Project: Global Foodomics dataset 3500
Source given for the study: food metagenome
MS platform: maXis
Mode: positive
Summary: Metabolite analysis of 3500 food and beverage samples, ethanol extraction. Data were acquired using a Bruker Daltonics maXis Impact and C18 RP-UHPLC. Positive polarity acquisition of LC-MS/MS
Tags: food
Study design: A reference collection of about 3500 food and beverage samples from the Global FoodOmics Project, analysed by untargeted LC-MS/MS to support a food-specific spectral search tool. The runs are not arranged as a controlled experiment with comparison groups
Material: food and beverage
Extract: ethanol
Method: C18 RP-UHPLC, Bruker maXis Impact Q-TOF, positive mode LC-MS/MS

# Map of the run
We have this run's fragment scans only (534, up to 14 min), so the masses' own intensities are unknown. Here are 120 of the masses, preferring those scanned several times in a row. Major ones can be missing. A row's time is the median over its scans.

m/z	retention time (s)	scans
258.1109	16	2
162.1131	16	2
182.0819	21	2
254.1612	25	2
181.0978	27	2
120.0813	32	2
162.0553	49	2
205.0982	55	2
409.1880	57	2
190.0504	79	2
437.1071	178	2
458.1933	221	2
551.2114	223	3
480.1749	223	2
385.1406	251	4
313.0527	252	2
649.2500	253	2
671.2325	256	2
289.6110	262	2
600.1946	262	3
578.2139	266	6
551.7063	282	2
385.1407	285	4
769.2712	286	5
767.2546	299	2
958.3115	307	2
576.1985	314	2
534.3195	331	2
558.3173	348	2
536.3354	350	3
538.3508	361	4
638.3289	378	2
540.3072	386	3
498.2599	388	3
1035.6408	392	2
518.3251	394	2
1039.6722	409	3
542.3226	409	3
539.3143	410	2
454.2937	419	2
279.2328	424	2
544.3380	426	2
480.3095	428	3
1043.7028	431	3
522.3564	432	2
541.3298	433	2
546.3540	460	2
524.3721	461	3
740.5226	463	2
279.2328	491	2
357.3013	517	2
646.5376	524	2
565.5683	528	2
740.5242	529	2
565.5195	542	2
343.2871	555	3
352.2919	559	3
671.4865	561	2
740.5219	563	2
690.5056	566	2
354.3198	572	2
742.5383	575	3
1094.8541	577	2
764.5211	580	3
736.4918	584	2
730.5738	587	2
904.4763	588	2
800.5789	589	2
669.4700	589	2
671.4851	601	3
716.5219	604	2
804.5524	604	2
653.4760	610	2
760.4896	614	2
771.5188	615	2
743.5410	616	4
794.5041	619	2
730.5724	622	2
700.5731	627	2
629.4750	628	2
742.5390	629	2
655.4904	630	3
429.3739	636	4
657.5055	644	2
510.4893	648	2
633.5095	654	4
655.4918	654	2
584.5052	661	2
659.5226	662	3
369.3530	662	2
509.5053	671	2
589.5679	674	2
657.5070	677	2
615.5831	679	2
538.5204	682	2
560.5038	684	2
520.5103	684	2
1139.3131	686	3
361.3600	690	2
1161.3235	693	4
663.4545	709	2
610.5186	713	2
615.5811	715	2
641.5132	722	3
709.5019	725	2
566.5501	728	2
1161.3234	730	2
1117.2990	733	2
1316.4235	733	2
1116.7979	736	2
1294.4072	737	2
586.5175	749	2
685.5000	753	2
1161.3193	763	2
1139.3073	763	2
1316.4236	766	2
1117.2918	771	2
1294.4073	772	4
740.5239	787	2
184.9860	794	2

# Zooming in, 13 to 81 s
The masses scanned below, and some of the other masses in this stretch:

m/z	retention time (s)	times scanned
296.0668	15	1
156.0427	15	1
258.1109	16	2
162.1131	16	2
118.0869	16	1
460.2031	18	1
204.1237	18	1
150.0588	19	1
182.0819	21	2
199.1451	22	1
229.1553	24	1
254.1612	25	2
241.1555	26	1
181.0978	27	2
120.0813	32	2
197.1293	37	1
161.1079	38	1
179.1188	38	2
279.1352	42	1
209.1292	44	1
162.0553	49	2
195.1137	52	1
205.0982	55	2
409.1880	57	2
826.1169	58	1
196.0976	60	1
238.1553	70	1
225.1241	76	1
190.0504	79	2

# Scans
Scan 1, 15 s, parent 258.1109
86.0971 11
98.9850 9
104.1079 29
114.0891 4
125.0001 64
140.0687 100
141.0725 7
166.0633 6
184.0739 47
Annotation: Composition C8H21NO6P+; not identified further.
Fragment ions: m/z 86.0971 C5H12N+ | m/z 98.9850 H4O4P+ | m/z 104.1079 C5H14NO+ | m/z 125.0001 C2H6O4P+ | m/z 166.0633 C5H13NO3P+ | m/z 184.0739 C5H15NO4P+

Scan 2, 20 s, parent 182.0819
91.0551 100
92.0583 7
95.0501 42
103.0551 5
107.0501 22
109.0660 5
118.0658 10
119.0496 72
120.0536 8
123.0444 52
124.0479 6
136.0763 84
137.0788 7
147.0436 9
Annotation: [M+H]+, C9H11NO3, NC(Cc1ccc(O)cc1)C(=O)O, Tyrosine [level 2].
Fragment ions: m/z 91.0551 C7H7+ benzyl/tropylium | m/z 95.0501 C6H7O+ (*c1ccc(O)cc1) | m/z 103.0551 C8H7+ | m/z 107.0501 C7H7O+ hydroxybenzyl | m/z 109.0660 C7H9O+ (*Cc1ccc(O)cc1) | m/z 118.0658 C8H8N+ | m/z 119.0496 C8H7O+ | m/z 123.0444 C7H7O2+ | m/z 136.0763 C8H10NO+ tyrosine immonium

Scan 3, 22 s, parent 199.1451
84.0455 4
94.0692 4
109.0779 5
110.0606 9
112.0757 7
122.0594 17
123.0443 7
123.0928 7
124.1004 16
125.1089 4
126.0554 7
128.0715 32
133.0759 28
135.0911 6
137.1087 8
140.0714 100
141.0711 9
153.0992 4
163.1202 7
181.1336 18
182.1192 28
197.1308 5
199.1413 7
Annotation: Composition C10H19N2O2+; not identified further.
Fragment ions: m/z 84.0455 C4H6NO+ | m/z 110.0606 C6H8NO+ | m/z 112.0757 C6H10NO+ | m/z 123.0928 C7H11N2+ | m/z 125.1089 C7H13N2+ | m/z 126.0554 C6H8NO2+ | m/z 128.0715 C6H10NO2+ | m/z 133.0759 C8H9N2+ | m/z 137.1087 C8H13N2+ | m/z 140.0714 C7H10NO2+ | m/z 181.1336 C10H17N2O+ | m/z 182.1192 C10H16NO2+

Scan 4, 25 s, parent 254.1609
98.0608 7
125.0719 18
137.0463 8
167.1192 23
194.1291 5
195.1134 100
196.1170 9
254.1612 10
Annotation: [M+H]+ of C11H19N5O2; a weak lead is Verpacamide A, NC(N)=NCCCC1NC(=O)C2CCCN2C1=O or something close to it.
Fragment ions: m/z 98.0608 C5H8NO+ | m/z 125.0719 C6H9N2O+ | m/z 137.0463 C5H5N4O+ | m/z 167.1192 C9H15N2O+ | m/z 194.1291 C10H16N3O+ | m/z 195.1134 C10H15N2O2+ | m/z 254.1612 precursor

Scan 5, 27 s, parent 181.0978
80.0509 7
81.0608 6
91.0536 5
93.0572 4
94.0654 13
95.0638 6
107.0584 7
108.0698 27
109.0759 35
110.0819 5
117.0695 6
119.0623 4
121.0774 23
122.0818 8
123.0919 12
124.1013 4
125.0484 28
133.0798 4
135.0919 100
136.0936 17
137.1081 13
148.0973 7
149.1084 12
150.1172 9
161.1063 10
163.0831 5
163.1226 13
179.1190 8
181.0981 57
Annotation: Composition C9H13N2O2+; not identified further.
Fragment ions: m/z 80.0509 C5H6N+ | m/z 94.0654 C6H8N+ | m/z 109.0759 C6H9N2+ | m/z 121.0774 C7H9N2+ | m/z 123.0919 C7H11N2+ | m/z 125.0484 C6H7NO2+• | m/z 135.0919 C8H11N2+ | m/z 137.1081 C8H13N2+ | m/z 181.0981 precursor

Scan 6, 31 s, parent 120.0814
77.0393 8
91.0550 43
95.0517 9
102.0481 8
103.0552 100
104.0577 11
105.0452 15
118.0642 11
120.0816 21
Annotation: Composition C8H10N+; not identified further. This scan alone may not settle the call.
Fragment ions: m/z 77.0393 C6H5+ | m/z 91.0550 C7H7+ | m/z 103.0552 C8H7+ | m/z 120.0816 precursor

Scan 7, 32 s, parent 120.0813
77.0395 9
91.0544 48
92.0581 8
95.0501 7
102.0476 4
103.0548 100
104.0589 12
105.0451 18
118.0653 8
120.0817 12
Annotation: Composition C8H10N+; not identified further.
Fragment ions: m/z 77.0395 C6H5+ | m/z 91.0544 C7H7+ | m/z 103.0548 C8H7+ | m/z 120.0817 precursor

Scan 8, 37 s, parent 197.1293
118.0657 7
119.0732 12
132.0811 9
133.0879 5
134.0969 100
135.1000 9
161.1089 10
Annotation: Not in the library, but it fragments like 3-Methyl-L-phenylalanine (Cc1cccc(CC(N)C(=O)O)c1) offset by +17.0265 = +H3N. That gives C10H17N2O2+. Likely change: ammonia added, most simply the ammonium adduct of the same compound. The scaffold is a hypothesis.
Fragment ions: m/z 118.0657 C8H8N+ | m/z 119.0732 C8H9N+• | m/z 132.0811 C9H10N+ | m/z 134.0969 C9H12N+

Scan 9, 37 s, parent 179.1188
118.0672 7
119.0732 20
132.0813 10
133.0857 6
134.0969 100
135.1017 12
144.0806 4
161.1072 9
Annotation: Composition C10H15N2O+; not identified further.
Fragment ions: m/z 119.0732 C8H9N+• | m/z 132.0813 C9H10N+ | m/z 134.0969 C9H12N+ | m/z 144.0806 C10H10N+

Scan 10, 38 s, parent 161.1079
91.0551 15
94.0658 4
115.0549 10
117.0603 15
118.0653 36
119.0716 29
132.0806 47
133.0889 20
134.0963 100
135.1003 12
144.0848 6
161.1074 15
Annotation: Ion C10H13N2+, likely [M+H]+ of C10H12N2; structure open.
Fragment ions: m/z 91.0551 C7H7+ | m/z 94.0658 C6H8N+ | m/z 115.0549 C9H7+ | m/z 118.0653 C8H8N+ | m/z 132.0806 C9H10N+ | m/z 134.0963 C9H12N+ | m/z 161.1074 precursor

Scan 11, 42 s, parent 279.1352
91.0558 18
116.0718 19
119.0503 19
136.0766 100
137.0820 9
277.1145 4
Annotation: Formula C14H18N2O4, ion [M+H]+. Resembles tyrosyl-proline (NC(Cc1ccc(O)cc1)C(=O)N1CCCC1C(=O)O) but not peak for peak; possibly an isomer.
Fragment ions: m/z 116.0718 C5H10NO2+ | m/z 119.0503 C8H7O+ | m/z 136.0766 C8H10NO+

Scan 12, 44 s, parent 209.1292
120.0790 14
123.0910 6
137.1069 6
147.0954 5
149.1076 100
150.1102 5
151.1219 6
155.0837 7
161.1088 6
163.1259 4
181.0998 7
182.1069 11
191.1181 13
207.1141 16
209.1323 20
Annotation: Composition C11H17N2O2+; not identified further.
Fragment ions: m/z 149.1076 C9H13N2+ | m/z 161.1088 C10H13N2+ | m/z 182.1069 C9H14N2O2+• | m/z 191.1181 C11H15N2O+

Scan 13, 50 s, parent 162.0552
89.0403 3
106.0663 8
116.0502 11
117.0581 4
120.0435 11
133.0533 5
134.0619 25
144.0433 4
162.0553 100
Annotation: Composition C9H8NO2+; not identified further. This scan alone may not settle the call.

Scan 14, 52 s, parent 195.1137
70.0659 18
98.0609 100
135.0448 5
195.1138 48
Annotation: Composition C10H15N2O2+; not identified further.
Fragment ions: m/z 70.0659 C4H8N+ | m/z 98.0609 C5H8NO+ | m/z 135.0448 C8H7O2+ | m/z 195.1138 precursor

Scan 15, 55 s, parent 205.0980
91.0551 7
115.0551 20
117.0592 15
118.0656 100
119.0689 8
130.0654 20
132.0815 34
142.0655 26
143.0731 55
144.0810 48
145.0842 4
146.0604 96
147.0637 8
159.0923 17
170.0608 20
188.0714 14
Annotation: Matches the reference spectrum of Tryptophan. Formula C11H12N2O2, ion [M+H]+, structure NC(Cc1c[nH]c2ccccc12)C(=O)O.
Fragment ions: m/z 91.0551 C7H7+ | m/z 115.0551 C9H7+ | m/z 118.0656 C8H8N+ (*c1c[nH]c2ccccc12) | m/z 130.0654 C9H8N+ indolylmethyl (quinolinium) | m/z 132.0815 C9H10N+ (*Cc1c[nH]c2ccccc12) | m/z 142.0655 C10H8N+ | m/z 143.0731 C10H9N+• | m/z 144.0810 C10H10N+ | m/z 146.0604 C9H8NO+ | m/z 159.0923 C10H11N2+ tryptophan immonium | m/z 170.0608 C11H8NO+ | m/z 188.0714 C11H10NO2+

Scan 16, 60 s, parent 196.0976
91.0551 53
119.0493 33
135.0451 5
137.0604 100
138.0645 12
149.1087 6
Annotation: Composition C10H14NO3+; not identified further. Likely class: Phenols.
Fragment ions: m/z 91.0551 C7H7+ | m/z 119.0493 C8H7O+ | m/z 135.0451 C8H7O2+ | m/z 137.0604 C8H9O2+

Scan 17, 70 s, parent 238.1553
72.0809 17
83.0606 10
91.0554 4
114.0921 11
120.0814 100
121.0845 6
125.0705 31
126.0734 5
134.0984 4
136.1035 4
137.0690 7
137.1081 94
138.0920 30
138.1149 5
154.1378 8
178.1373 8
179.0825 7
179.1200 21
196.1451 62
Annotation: Ion formula probably C12H20N3O2+.
Fragment ions: m/z 72.0809 C4H10N+ | m/z 83.0606 C4H7N2+ | m/z 91.0554 C7H7+ | m/z 114.0921 C6H12NO+ | m/z 120.0814 C8H10N+ | m/z 137.1081 C8H13N2+ | m/z 138.0920 C8H12NO+ | m/z 179.0825 C9H11N2O2+ | m/z 196.1451 C10H18N3O+

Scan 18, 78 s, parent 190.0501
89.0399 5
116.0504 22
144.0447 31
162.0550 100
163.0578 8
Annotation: [M+H]+ of C10H7NO3, probably Kynurenic acid, O=C(O)c1cc(=O)c2ccccc2[nH]1.
Fragment ions: m/z 89.0399 C7H5+ | m/z 116.0504 C8H6N+ | m/z 144.0447 C9H6NO+ | m/z 162.0550 C9H8NO2+
Possible structures for C10H7NO3 [M+H]+ (probability): 79% Kynurenic acid, O=C(O)c1cc(=O)c2ccccc2[nH]1 | 5% 8-hydroxy-2-quinolinecarboxylic acid, O=C(O)c1ccc2cccc(O)c2n1 | 16% something else

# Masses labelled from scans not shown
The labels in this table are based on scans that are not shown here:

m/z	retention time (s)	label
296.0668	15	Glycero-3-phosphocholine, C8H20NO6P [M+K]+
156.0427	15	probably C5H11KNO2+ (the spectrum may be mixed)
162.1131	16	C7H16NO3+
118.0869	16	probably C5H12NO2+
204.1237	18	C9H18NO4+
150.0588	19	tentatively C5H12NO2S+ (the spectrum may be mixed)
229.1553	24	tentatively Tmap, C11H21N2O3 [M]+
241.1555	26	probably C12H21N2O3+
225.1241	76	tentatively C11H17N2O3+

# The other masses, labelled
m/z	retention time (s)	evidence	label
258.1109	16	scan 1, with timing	probably [M+H]+ of the molecule that gives 296.0668 (Glycero-3-phosphocholine)
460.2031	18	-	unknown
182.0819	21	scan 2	putatively Tyrosine, C9H11NO3 [M+H]+
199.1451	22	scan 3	C10H19N2O2+
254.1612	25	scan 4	tentatively Verpacamide A or an isomer, C11H19N5O2 [M+H]+
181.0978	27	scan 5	C9H13N2O2+
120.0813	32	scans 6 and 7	probably C8H10N+
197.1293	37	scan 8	C10H17N2O2+
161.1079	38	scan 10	probably C10H12N2 [M+H]+
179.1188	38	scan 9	C10H15N2O+
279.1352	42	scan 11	tentatively tyrosyl-proline or an isomer, C14H18N2O4 [M+H]+
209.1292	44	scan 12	C11H17N2O2+
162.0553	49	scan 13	probably C9H8NO2+
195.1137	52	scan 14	C10H15N2O2+
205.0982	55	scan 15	putatively Tryptophan, C11H12N2O2 [M+H]+
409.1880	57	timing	probably [2M+H]+ of the molecule that gives 205.0982 (putatively Tryptophan)
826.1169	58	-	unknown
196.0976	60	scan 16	C10H14NO3+
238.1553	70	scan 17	tentatively C12H20N3O2+
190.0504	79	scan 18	likely Kynurenic acid, C10H7NO3 [M+H]+

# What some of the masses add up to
- At 15 s, 2 masses probably come from one molecule, Glycero-3-phosphocholine (C8H20NO6P): 296.0668 [M+K]+ and 258.1109 [M+H]+.
- At 55 s, 2 masses probably come from one molecule, putatively Tryptophan (C11H12N2O2): 205.0982 [M+H]+ and 409.1880 [2M+H]+.